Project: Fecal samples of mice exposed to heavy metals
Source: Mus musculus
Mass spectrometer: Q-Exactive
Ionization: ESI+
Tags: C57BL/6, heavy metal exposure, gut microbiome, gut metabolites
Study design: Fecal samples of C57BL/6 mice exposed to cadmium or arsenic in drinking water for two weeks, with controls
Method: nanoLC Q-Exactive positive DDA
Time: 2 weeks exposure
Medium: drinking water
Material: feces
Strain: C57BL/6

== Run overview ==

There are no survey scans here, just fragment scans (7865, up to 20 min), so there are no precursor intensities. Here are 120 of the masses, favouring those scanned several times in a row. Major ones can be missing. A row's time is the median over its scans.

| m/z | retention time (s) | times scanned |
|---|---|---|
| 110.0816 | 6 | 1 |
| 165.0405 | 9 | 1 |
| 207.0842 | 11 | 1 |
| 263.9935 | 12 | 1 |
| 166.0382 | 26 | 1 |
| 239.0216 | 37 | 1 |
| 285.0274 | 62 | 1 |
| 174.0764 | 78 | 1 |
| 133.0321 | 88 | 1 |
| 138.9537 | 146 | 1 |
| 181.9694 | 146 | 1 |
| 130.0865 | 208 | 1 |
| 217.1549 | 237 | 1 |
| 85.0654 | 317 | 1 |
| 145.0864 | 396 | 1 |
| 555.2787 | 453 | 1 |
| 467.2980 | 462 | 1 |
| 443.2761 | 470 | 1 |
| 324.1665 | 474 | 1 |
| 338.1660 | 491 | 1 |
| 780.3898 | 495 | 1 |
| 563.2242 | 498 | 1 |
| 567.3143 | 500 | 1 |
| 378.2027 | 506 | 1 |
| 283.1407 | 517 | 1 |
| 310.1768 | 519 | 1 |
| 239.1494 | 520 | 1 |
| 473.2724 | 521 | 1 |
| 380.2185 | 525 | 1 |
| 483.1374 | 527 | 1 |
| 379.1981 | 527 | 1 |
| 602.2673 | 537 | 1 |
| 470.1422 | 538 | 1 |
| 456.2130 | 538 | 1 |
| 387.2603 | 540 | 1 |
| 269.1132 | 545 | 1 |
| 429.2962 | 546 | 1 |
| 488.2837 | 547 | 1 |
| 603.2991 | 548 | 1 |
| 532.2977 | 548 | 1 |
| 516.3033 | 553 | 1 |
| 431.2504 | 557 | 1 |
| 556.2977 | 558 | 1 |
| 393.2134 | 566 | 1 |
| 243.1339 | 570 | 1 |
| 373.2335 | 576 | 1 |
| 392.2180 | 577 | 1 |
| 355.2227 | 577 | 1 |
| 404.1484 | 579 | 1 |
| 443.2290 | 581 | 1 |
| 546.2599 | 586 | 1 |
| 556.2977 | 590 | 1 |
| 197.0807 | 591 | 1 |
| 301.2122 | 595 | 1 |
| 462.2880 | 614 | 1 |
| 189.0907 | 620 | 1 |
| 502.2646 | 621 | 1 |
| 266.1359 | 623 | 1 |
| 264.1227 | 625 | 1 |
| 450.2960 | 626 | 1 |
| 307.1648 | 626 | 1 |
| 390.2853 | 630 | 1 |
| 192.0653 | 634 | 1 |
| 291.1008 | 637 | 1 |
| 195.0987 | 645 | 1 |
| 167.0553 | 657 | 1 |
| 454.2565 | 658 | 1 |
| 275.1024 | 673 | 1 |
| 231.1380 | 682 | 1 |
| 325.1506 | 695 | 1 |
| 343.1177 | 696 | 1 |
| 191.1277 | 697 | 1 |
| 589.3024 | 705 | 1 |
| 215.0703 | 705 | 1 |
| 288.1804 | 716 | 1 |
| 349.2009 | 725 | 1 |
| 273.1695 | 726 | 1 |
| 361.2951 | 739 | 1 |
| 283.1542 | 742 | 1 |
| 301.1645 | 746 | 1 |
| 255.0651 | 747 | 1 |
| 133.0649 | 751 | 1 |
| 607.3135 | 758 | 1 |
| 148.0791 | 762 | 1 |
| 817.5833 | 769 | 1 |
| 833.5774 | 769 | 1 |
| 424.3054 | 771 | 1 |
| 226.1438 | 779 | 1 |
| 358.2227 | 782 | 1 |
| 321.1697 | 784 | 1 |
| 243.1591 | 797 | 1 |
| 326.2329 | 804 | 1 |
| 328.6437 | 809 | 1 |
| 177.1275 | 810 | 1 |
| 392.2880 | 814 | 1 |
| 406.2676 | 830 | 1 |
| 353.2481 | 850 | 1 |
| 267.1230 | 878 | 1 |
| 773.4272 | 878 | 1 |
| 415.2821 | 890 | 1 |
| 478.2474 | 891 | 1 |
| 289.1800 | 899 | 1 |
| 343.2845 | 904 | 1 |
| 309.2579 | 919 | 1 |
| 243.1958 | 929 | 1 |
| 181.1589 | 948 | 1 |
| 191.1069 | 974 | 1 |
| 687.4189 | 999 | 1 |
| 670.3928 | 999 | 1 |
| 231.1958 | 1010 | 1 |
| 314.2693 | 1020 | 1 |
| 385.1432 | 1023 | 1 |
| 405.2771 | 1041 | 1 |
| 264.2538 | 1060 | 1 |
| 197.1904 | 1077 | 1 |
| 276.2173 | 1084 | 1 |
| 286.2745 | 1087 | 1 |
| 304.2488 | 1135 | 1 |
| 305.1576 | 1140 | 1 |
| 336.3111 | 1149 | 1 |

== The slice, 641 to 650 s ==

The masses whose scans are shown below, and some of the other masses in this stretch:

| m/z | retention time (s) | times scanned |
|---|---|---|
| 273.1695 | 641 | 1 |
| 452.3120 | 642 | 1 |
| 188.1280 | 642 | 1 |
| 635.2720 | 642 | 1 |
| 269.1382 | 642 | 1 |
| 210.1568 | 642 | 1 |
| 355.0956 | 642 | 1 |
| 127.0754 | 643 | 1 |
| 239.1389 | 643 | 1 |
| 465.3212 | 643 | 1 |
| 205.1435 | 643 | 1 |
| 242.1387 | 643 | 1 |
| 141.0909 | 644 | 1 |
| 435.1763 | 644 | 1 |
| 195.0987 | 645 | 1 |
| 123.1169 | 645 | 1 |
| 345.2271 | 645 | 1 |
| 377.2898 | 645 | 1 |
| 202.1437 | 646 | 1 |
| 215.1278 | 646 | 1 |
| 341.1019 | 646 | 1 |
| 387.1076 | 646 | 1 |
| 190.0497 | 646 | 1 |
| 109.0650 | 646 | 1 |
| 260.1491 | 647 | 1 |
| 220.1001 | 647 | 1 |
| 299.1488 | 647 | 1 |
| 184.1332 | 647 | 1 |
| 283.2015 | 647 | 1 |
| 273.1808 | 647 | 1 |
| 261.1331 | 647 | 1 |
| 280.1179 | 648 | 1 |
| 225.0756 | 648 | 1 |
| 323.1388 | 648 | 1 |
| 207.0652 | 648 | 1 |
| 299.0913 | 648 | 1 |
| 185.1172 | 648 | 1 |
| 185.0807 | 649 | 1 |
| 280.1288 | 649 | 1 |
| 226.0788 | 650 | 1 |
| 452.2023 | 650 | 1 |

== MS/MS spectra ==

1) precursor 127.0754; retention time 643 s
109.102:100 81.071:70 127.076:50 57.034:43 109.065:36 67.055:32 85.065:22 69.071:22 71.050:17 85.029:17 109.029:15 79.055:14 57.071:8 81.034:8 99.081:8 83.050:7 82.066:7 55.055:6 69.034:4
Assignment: Likely formula C7H10O2 ([M+H]+, ion C7H11O2+). (p = 0.87).
Fragment ions:
55.055 C4H7+ loss of C3H4O2
57.034 C3H5O+ loss of C4H6O
57.071 C4H9+ loss of C3H2O2
67.055 C5H7+ loss of C2H4O2
69.034 C4H5O+ loss of C3H6O
69.071 C5H9+ loss of C2H2O2
71.050 C4H7O+ loss of C3H4O
79.055 C6H7+ loss of CH4O2
81.034 C5H5O+ loss of C2H6O
81.071 C6H9+ loss of CH2O2
83.050 C5H7O+ loss of C2H4O
85.029 C4H5O2+ loss of C3H6
85.065 C5H9O+ loss of C2H2O
99.081 C6H11O+ loss of CO
109.065 C7H9O+ loss of H2O
127.076 C7H11O2+ (precursor)

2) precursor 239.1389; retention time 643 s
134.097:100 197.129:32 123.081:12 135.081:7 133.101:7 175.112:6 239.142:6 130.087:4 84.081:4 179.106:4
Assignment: Likely formula C12H18N2O3 ([M+H]+, ion C12H19N2O3+). (p = 0.94). Class: Carboxylic acids and derivatives.
Fragment ions:
84.081 C5H10N+
123.081 C8H11O+
130.087 C6H12NO2+
133.101 C10H13+
134.097 C9H12N+
135.081 C9H11O+
197.129 C10H17N2O2+ loss of C2H2O
239.142 C12H19N2O3+ (precursor)
Ranked candidates for C12H18N2O3 [M+H]+:
CC(=O)NC(CCCCn1cccc1)C(=O)O (in silico): 0.20
not listed: 0.80

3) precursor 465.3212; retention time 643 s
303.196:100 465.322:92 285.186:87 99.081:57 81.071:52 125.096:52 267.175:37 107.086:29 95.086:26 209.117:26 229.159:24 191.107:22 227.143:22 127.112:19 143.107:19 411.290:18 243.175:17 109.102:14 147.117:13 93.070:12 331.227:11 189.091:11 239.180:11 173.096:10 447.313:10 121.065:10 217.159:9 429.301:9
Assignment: Likely formula C27H44O6 ([M+H]+, ion C27H45O6+). (p = 0.81). Class: Steroids and steroid derivatives.
Fragment ions:
81.071 C6H9+
93.070 C7H9+
95.086 C7H11+
99.081 C6H11O+
107.086 C8H11+
109.102 C8H13+
121.065 C8H9O+
125.096 C8H13O+
127.112 C8H15O+
143.107 C8H15O2+
147.117 C11H15+
173.096 C12H13O+
189.091 C12H13O2+
191.107 C12H15O2+
209.117 C12H17O3+
217.159 C15H21O+
227.143 C16H19O+
229.159 C16H21O+
239.180 C18H23+
243.175 C17H23O+
303.196 C19H27O3+
331.227 C21H31O3+
411.290 C27H39O3+ loss of 3 H2O
429.301 C27H41O4+ loss of 2 H2O
447.313 C27H43O5+ loss of H2O
465.322 C27H45O6+ (precursor)
Ranked candidates for C27H44O6 [M+H]+:
CC(C)(O)CCC(O)C(C)(O)C1CCC2C3=CC(=O)C4CC(O)C(O)CC4(C)C3CCC21C: 0.14
Ecdysone, CC(C(O)CCC(C)(C)O)C1CCC2(O)C3=CC(=O)C4CC(O)C(O)CC4(C)C3CCC12C: 0.05
2-Deoxy-20-hydroxyecdysone, CC(C)(O)CCC(O)C(C)(O)C1CCC2(O)C3=CC(=O)C4CC(O)CCC4(C)C3CCC12C: 0.03
not listed: 0.78

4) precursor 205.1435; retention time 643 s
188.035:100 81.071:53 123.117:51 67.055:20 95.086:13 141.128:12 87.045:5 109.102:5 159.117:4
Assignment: Likely formula C10H20O4 ([M+H]+, ion C10H21O4+). (p = 0.97).
Fragment ions:
67.055 C5H7+
81.071 C6H9+
87.045 C4H7O2+
95.086 C7H11+
109.102 C8H13+
123.117 C9H15+
141.128 C9H17O+ loss of CH2O2 + H2O
Ranked candidates for C10H20O4 [M+H]+:
2,10-dihydroxydecanoic acid, O=C(O)C(O)CCCCCCCCO: 0.15
not listed: 0.85

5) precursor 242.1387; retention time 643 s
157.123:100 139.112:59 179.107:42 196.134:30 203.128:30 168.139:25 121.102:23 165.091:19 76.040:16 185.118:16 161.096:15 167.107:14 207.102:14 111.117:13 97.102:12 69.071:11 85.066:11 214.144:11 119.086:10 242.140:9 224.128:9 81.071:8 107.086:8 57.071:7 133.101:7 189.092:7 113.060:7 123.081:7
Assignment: The ion is C12H20NO4+. (p = 0.98).
Fragment ions:
57.071 C4H9+
69.071 C5H9+
76.040 C2H6NO2+
81.071 C6H9+
85.066 C5H9O+
97.102 C7H13+
107.086 C8H11+
111.117 C8H15+
113.060 C6H9O2+
119.086 C9H11+
121.102 C9H13+
123.081 C8H11O+
133.101 C10H13+
139.112 C9H15O+
157.123 C9H17O2+ loss of C3H3NO2
161.096 C11H13O+
165.091 C10H13O2+ loss of C2H7NO2
167.107 C10H15O2+ loss of C2H5NO2
168.139 C10H18NO+ loss of C2H2O3
179.107 C11H15O2+ loss of CH5NO2
185.118 C10H17O3+ loss of C2H3NO
189.092 C12H13O2+ loss of 2 H2O + NH3
196.134 C11H18NO2+ loss of CH2O2
203.128 C10H19O4+ loss of C2HN
207.102 C12H15O3+ loss of H2O + NH3
214.144 C11H20NO3+ loss of CO
224.128 C12H18NO3+ loss of H2O
242.140 C12H20NO4+ (precursor)

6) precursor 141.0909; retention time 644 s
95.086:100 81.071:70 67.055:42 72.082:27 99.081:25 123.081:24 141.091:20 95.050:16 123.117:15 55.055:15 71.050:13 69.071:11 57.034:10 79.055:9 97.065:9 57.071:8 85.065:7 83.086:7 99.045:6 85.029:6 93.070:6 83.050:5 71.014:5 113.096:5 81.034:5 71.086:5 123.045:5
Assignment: Likely formula C8H12O2 ([M+H]+, ion C8H13O2+). (p = 0.81).
Fragment ions:
55.055 C4H7+ loss of C4H6O2
57.034 C3H5O+ loss of C5H8O
57.071 C4H9+ loss of C4H4O2
67.055 C5H7+ loss of C3H6O2
69.071 C5H9+ loss of C3H4O2
71.014 C3H3O2+ loss of C5H10
71.050 C4H7O+ loss of C4H6O
71.086 C5H11+ loss of C3H2O2
79.055 C6H7+ loss of C2H6O2
81.034 C5H5O+ loss of C3H8O
81.071 C6H9+ loss of C2H4O2
83.050 C5H7O+ loss of C3H6O
83.086 C6H11+ loss of C2H2O2
85.029 C4H5O2+ loss of C4H8
85.065 C5H9O+ loss of C3H4O
93.070 C7H9+ loss of CH4O2
95.050 C6H7O+ loss of C2H6O
95.086 C7H11+ loss of CH2O2
97.065 C6H9O+ loss of C2H4O
99.045 C5H7O2+ loss of C3H6
99.081 C6H11O+ loss of C2H2O
113.096 C7H13O+ loss of CO
123.081 C8H11O+ loss of H2O
141.091 C8H13O2+ (precursor)

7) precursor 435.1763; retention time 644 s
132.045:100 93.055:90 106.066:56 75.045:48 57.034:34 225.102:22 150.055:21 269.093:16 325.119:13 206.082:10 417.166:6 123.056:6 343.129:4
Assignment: Likely formula C21H26N2O8 ([M+H]+, ion C21H27N2O8+). (p = 0.85). Class: Benzene and substituted derivatives.
Fragment ions:
57.034 C3H5O+
75.045 C3H7O2+
93.055 C3H9O3+
106.066 C7H8N+
123.056 C6H7N2O+
132.045 C8H6NO+
150.055 C8H8NO2+
206.082 C11H12NO3+
225.102 C14H13N2O+
269.093 C15H13N2O3+
325.119 C18H17N2O4+
343.129 C18H19N2O5+ loss of C3H8O3
417.166 C21H25N2O7+ loss of H2O
Ranked candidates for C21H26N2O8 [M+H]+:
O=C(Nc1ccc(Cc2ccc(NC(=O)OCC(O)CO)cc2)cc1)OCC(O)CO (in silico): 0.20
O=C(Nc1ccc(Cc2ccc(NC(=O)OC(CO)CO)cc2)cc1)OC(CO)CO: 0.03
not listed: 0.77

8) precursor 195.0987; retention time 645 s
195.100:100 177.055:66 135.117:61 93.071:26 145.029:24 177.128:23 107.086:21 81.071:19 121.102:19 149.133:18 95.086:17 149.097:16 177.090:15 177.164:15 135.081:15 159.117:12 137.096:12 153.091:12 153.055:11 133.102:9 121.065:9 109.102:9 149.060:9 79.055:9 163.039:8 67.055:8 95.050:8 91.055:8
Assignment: Ion formula probably C9H16NaO3+. This ion alone may not settle the call.

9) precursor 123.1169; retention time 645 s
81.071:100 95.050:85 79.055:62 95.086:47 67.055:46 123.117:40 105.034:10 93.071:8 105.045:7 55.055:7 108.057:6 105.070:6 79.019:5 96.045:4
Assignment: The ion is C9H15+. (p = 0.98).
Fragment ions:
55.055 C4H7+ loss of C5H8
67.055 C5H7+ loss of C4H8
79.055 C6H7+ loss of C3H8
81.071 C6H9+ loss of C3H6
93.071 C7H9+ loss of C2H6
95.086 C7H11+ loss of C2H4
123.117 C9H15+ (precursor)

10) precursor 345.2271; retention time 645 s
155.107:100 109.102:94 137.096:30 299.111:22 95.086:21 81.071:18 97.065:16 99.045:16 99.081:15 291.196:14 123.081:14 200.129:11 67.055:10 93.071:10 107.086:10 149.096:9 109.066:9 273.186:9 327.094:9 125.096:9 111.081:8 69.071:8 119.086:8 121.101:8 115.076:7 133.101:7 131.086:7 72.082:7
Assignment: Ion formula probably C18H33O6+. (p = 0.78).
Fragment ions:
67.055 C5H7+
69.071 C5H9+
81.071 C6H9+
93.071 C7H9+
95.086 C7H11+
97.065 C6H9O+
99.045 C5H7O2+
99.081 C6H11O+
107.086 C8H11+
109.066 C7H9O+
109.102 C8H13+
111.081 C7H11O+
115.076 C6H11O2+
119.086 C9H11+
121.101 C9H13+
123.081 C8H11O+
125.096 C8H13O+
131.086 C10H11+
133.101 C10H13+
137.096 C9H13O+
149.096 C10H13O+
155.107 C9H15O2+
273.186 C18H25O2+
291.196 C18H27O3+ loss of 3 H2O

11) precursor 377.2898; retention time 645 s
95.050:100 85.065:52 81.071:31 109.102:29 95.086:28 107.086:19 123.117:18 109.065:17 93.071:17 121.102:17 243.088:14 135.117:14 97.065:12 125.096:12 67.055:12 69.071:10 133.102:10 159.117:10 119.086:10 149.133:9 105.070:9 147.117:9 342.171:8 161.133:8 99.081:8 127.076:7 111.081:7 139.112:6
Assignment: Ion formula probably C20H41O6+. The call may need more than this one scan. (p = 0.56).
Fragment ions:
67.055 C5H7+
69.071 C5H9+
81.071 C6H9+
85.065 C5H9O+
93.071 C7H9+
95.050 C6H7O+
95.086 C7H11+
97.065 C6H9O+
99.081 C6H11O+
105.070 C8H9+
107.086 C8H11+
109.065 C7H9O+
109.102 C8H13+
111.081 C7H11O+
119.086 C9H11+
121.102 C9H13+
123.117 C9H15+
125.096 C8H13O+
127.076 C7H11O2+
133.102 C10H13+
135.117 C10H15+
139.112 C9H15O+
147.117 C11H15+
149.133 C11H17+
159.117 C12H15+
161.133 C12H17+

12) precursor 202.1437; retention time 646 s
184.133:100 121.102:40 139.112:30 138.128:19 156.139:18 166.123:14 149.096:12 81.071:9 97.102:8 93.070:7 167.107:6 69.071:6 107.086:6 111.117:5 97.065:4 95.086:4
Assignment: [M+H]+ of C10H19NO3; best candidate, uncertain: 10-amino-10-oxodecanoic acid, NC(=O)CCCCCCCCC(=O)O. (p = 0.62). Class: Fatty Acyls.
Fragment ions:
69.071 C5H9+
81.071 C6H9+
93.070 C7H9+
95.086 C7H11+
97.065 C6H9O+
97.102 C7H13+
107.086 C8H11+
111.117 C8H15+ loss of C2H5NO3
121.102 C9H13+
138.128 C9H16N+ loss of CH2O2 + H2O
139.112 C9H15O+ loss of CH5NO2
149.096 C10H13O+ loss of 2 H2O + NH3
156.139 C9H18NO+ loss of CH2O2
166.123 C10H16NO+ loss of 2 H2O
167.107 C10H15O2+ loss of H2O + NH3
184.133 C10H18NO2+ loss of H2O
Ranked candidates for C10H19NO3 [M+H]+:
10-amino-10-oxodecanoic acid, NC(=O)CCCCCCCCC(=O)O: 0.62
8-amino-3,6-dimethyl-8-oxooctanoic acid, CC(CCC(C)CC(=O)O)CC(N)=O: 0.08
not listed: 0.30

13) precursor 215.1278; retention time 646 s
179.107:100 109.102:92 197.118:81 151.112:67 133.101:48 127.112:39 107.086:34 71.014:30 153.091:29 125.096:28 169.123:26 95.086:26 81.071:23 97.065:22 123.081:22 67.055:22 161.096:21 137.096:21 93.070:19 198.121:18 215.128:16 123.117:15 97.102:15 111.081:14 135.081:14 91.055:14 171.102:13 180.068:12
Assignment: The ion is C11H19O4+. (p = 0.94).
Fragment ions:
67.055 C5H7+
71.014 C3H3O2+
81.071 C6H9+
91.055 C7H7+
93.070 C7H9+
95.086 C7H11+
97.065 C6H9O+
97.102 C7H13+
107.086 C8H11+
109.102 C8H13+
111.081 C7H11O+
123.081 C8H11O+ loss of C3H8O3
123.117 C9H15+ loss of C2H4O4
125.096 C8H13O+ loss of C3H6O3
127.112 C8H15O+ loss of C3H4O3
133.101 C10H13+
135.081 C9H11O+
137.096 C9H13O+ loss of C2H6O3
151.112 C10H15O+ loss of CH2O2 + H2O
153.091 C9H13O2+ loss of C2H6O2
161.096 C11H13O+ loss of 3 H2O
169.123 C10H17O2+ loss of CH2O2
171.102 C9H15O3+ loss of C2H4O
179.107 C11H15O2+ loss of 2 H2O
197.118 C11H17O3+ loss of H2O
215.128 C11H19O4+ (precursor)

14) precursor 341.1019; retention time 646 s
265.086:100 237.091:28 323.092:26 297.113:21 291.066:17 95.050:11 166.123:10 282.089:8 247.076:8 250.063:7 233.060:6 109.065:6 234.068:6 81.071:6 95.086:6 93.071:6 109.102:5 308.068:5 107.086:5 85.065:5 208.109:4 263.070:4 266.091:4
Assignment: Likely formula C19H16O6 ([M+H]+, ion C19H17O6+). (p = 0.92).
Fragment ions:
81.071 C6H9+
85.065 C5H9O+
93.071 C7H9+
95.050 C6H7O+
95.086 C7H11+
107.086 C8H11+
109.065 C7H9O+
233.060 C16H9O2+
237.091 C16H13O2+
247.076 C17H11O2+ loss of C2H6O4
263.070 C17H11O3+ loss of C2H6O3
265.086 C17H13O3+ loss of C2H4O3
291.066 C18H11O4+
297.113 C18H17O4+ loss of CO2
323.092 C19H15O5+ loss of H2O

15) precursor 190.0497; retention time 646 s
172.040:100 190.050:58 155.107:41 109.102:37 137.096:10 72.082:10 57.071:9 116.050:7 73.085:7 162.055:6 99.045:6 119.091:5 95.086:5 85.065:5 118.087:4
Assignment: Likely formula C10H7NO3 ([M+H]+, ion C10H8NO3+). (p = 0.95).
Fragment ions:
116.050 C8H6N+ loss of C2H2O3
162.055 C9H8NO2+ loss of CO
172.040 C10H6NO2+ loss of H2O
190.050 C10H8NO3+ (precursor)

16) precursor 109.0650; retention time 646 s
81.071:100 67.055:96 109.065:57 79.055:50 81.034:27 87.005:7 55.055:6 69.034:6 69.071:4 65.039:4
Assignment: The ion is C7H9O+. (p = 1.00).
Fragment ions:
55.055 C4H7+ loss of C3H2O
65.039 C5H5+ loss of C2H4O
67.055 C5H7+ loss of C2H2O
69.034 C4H5O+ loss of C3H4
79.055 C6H7+ loss of CH2O
81.034 C5H5O+ loss of C2H4
81.071 C6H9+ loss of CO
109.065 C7H9O+ (precursor)

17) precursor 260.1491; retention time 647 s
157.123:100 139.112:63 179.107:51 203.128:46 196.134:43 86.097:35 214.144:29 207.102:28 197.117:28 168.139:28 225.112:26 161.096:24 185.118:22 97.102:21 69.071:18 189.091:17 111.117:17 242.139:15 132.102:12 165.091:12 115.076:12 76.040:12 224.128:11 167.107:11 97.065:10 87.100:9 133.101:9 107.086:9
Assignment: Likely formula C12H21NO5 ([M+H]+, ion C12H22NO5+). (p = 0.99). Class: Carboxylic acids and derivatives.
Fragment ions:
69.071 C5H9+
76.040 C2H6NO2+
86.097 C5H12N+
97.065 C6H9O+
97.102 C7H13+
107.086 C8H11+
111.117 C8H15+
115.076 C6H11O2+
132.102 C6H14NO2+
133.101 C10H13+
139.112 C9H15O+
157.123 C9H17O2+
161.096 C11H13O+
165.091 C10H13O2+
167.107 C10H15O2+ loss of C2H7NO3
168.139 C10H18NO+ loss of C2H4O4
179.107 C11H15O2+
185.118 C10H17O3+ loss of C2H5NO2
189.091 C12H13O2+
196.134 C11H18NO2+ loss of CH2O2 + H2O
197.117 C11H17O3+ loss of CH5NO2
203.128 C10H19O4+ loss of C2H3NO
207.102 C12H15O3+ loss of 2 H2O + NH3
214.144 C11H20NO3+ loss of CH2O2
224.128 C12H18NO3+ loss of 2 H2O
225.112 C12H17O4+ loss of H2O + NH3
242.139 C12H20NO4+ loss of H2O
Ranked candidates for C12H21NO5 [M+H]+:
10-(carboxymethylamino)-10-oxodecanoic acid, O=C(O)CCCCCCCCC(=O)NCC(=O)O: 0.17
not listed: 0.83

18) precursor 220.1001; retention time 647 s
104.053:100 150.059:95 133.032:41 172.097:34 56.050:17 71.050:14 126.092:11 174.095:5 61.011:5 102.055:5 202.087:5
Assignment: Putatively Met-C4:0 (C9H17NO3S, [M+H]+): CCCC(=O)NC(CCSC)C(=O)O.
Fragment ions:
56.050 C3H6N+
61.011 C2H5S+
71.050 C4H7O+ (piece *C(=O)CCC)
102.055 C4H8NO2+
104.053 C4H10NS+
126.092 C7H12NO+ loss of C2H6O2S
133.032 C5H9O2S+ (piece *C(CCSC)C(=O)O)
150.059 C5H12NO2S+ (piece *NC(CCSC)C(=O)O)
172.097 C8H14NO3+ loss of CH4S
174.095 C8H16NOS+ loss of CH2O2

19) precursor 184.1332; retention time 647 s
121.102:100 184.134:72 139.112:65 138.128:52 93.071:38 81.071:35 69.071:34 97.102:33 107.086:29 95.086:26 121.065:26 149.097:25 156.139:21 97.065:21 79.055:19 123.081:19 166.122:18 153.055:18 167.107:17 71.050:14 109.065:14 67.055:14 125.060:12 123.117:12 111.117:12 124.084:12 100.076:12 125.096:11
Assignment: Appears at about the same time as scan 12, and together they fit one molecule, C10H19NO3, as [M+H]+ there and [M+H-H2O]+ here. The ion is then C10H18NO2+.
Fragment ions:
67.055 C5H7+
69.071 C5H9+
71.050 C4H7O+
79.055 C6H7+
81.071 C6H9+
93.071 C7H9+ loss of C3H9NO2
95.086 C7H11+ loss of C3H7NO2
97.065 C6H9O+ loss of C4H9NO
97.102 C7H13+ loss of C3H5NO2
100.076 C5H10NO+ loss of C5H8O
107.086 C8H11+ loss of C2H7NO2
109.065 C7H9O+ loss of C3H9NO
111.117 C8H15+ loss of C2H3NO2
121.065 C8H9O+
121.102 C9H13+ loss of CH5NO2
123.081 C8H11O+ loss of C2H7NO
123.117 C9H15+ loss of CH3NO2
125.060 C7H9O2+ loss of C3H9N
125.096 C8H13O+ loss of C2H5NO
138.128 C9H16N+ loss of CH2O2
139.112 C9H15O+ loss of CH3NO
149.097 C10H13O+ loss of H2O + NH3
156.139 C9H18NO+ loss of CO
166.122 C10H16NO+ loss of H2O
167.107 C10H15O2+ loss of NH3
184.134 C10H18NO2+ (precursor)

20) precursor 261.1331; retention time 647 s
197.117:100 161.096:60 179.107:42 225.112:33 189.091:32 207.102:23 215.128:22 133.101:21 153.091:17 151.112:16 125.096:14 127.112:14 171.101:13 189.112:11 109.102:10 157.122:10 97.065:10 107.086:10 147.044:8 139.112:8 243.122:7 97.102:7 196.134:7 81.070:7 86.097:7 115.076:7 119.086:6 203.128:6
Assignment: Likely formula C12H20O6 ([M+H]+, ion C12H21O6+). (p = 0.92).
Fragment ions:
81.070 C6H9+
97.065 C6H9O+
97.102 C7H13+
107.086 C8H11+
109.102 C8H13+
115.076 C6H11O2+
119.086 C9H11+
125.096 C8H13O+
127.112 C8H15O+
133.101 C10H13+
139.112 C9H15O+
147.044 C9H7O2+
151.112 C10H15O+
153.091 C9H13O2+
157.122 C9H17O2+
161.096 C11H13O+
171.101 C9H15O3+ loss of C3H6O3
179.107 C11H15O2+
189.091 C12H13O2+
197.117 C11H17O3+ loss of CH2O2 + H2O
203.128 C10H19O4+ loss of C2H2O2
207.102 C12H15O3+ loss of 3 H2O
215.128 C11H19O4+ loss of CH2O2
225.112 C12H17O4+ loss of 2 H2O
Ranked candidates for C12H20O6 [M+H]+:
O=C(O)CCCCCCCC(=O)CC(O)C(=O)O (in silico): 0.07
8-[(2S,4S)-2,4-dihydroxy-3-oxooxolan-2-yl]octanoic acid, O=C(O)CCCCCCCC1(O)OCC(O)C1=O: 0.04
not listed: 0.89

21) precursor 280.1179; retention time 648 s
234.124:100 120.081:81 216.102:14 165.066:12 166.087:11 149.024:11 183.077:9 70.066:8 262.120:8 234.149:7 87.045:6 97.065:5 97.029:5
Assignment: Likely formula C14H17NO5 ([M+H]+, ion C14H18NO5+). (p = 0.89). Class: Carboxylic acids and derivatives. A better scan would help confirm this.
Fragment ions:
70.066 C4H8N+
87.045 C4H7O2+
97.029 C5H5O2+
97.065 C6H9O+
120.081 C8H10N+
149.024 C8H5O3+
166.087 C9H12NO2+
216.102 C13H14NO2+ loss of CH2O2 + H2O

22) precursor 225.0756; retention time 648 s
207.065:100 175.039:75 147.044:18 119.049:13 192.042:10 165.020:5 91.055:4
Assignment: Putatively Sinapic acid (C11H12O5, [M+H]+): COc1cc(C=CC(=O)O)cc(OC)c1O. Class: Phenylpropanoids and polyketides / Cinnamic acids and derivatives.
Fragment ions:
91.055 C7H7+ benzyl/tropylium
119.049 C8H7O+
147.044 C9H7O2+ coumaroyl acylium
175.039 C10H7O3+
192.042 C10H8O4+•
207.065 C11H11O4+ loss of H2O

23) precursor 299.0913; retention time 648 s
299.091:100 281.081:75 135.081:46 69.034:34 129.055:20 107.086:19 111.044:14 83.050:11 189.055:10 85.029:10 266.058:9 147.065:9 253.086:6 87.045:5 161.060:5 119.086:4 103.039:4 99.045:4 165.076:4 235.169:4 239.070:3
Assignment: Ion formula probably C17H15O5+. (p = 0.81).
Fragment ions:
69.034 C4H5O+
83.050 C5H7O+
85.029 C4H5O2+
87.045 C4H7O2+
99.045 C5H7O2+
103.039 C4H7O3+
111.044 C6H7O2+
119.086 C9H11+
129.055 C6H9O3+
135.081 C9H11O+
161.060 C10H9O2+
189.055 C11H9O3+
239.070 C15H11O3+ loss of C2H4O2
253.086 C16H13O3+ loss of CH2O2
266.058 C16H10O4+•
281.081 C17H13O4+ loss of H2O
299.091 C17H15O5+ (precursor)

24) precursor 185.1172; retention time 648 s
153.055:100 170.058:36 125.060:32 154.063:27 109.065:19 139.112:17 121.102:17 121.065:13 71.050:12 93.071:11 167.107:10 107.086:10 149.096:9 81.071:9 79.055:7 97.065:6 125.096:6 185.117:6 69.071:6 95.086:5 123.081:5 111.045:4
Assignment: Likely formula C10H16O3 ([M+H]+, ion C10H17O3+).

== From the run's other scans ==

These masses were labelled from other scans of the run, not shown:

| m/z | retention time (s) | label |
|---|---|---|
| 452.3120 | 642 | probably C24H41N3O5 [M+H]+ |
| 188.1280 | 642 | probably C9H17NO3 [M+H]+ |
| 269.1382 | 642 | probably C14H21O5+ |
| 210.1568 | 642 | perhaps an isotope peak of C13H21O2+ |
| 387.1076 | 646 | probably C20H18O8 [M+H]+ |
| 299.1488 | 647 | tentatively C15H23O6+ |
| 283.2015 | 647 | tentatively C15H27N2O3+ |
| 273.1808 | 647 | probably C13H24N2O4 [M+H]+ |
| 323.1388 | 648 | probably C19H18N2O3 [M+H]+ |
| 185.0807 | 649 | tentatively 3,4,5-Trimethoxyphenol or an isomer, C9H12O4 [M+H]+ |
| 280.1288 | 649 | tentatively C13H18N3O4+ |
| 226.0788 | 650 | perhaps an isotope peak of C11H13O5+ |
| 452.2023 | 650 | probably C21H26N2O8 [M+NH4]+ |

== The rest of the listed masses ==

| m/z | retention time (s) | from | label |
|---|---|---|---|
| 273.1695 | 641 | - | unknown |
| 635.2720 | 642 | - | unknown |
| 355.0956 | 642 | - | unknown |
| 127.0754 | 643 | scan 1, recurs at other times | probably C7H10O2 [M+H]+ (perhaps background, or a peak's tail) |
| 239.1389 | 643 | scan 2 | probably C12H18N2O3 [M+H]+ |
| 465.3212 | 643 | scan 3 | probably C27H44O6 [M+H]+ |
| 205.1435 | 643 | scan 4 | probably C10H20O4 [M+H]+ |
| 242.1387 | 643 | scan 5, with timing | probably [M+H-H2O]+ of the molecule that gives 260.1491 (C12H21NO5) |
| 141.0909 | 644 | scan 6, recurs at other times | probably C8H12O2 [M+H]+ (perhaps background, or a peak's tail) |
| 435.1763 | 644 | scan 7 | probably C21H26N2O8 [M+H]+ |
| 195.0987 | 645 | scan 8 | tentatively C9H16NaO3+ |
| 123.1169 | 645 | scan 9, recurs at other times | C9H15+ (perhaps background, or a peak's tail) |
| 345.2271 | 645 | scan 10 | tentatively C18H33O6+ |
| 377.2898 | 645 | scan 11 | tentatively C20H41O6+ |
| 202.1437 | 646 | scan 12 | tentatively 10-amino-10-oxodecanoic acid, C10H19NO3 [M+H]+ |
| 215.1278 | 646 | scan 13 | C11H19O4+ |
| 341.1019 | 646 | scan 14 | probably C19H16O6 [M+H]+ |
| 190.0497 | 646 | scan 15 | probably C10H7NO3 [M+H]+ |
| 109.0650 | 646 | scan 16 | C7H9O+ |
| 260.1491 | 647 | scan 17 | probably C12H21NO5 [M+H]+ |
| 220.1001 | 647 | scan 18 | putatively Met-C4:0, C9H17NO3S [M+H]+ |
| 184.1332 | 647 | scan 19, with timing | probably [M+H-H2O]+ of the molecule that gives 202.1437 (tentatively 10-amino-10-oxodecanoic acid) |
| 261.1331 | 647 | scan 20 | probably C12H20O6 [M+H]+ |
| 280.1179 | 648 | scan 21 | probably C14H17NO5 [M+H]+ |
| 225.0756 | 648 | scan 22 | putatively Sinapic acid, C11H12O5 [M+H]+ |
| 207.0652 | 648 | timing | probably [M+H-H2O]+ of the molecule that gives 225.0756 (putatively Sinapic acid) |
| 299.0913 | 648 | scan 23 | tentatively C17H15O5+ |
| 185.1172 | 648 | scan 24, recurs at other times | probably C10H16O3 [M+H]+ (perhaps background, or a peak's tail) |

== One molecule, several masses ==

- At 646 s, 2 masses probably come from one molecule, tentatively 10-amino-10-oxodecanoic acid (C10H19NO3): 202.1437 [M+H]+ and 184.1332 [M+H-H2O]+.
- At 647 s, 2 masses probably come from one molecule, C12H21NO5: 260.1491 [M+H]+ and 242.1387 [M+H-H2O]+.
- At 648 s, 2 masses probably come from one molecule, putatively Sinapic acid (C11H12O5): 225.0756 [M+H]+ and 207.0652 [M+H-H2O]+.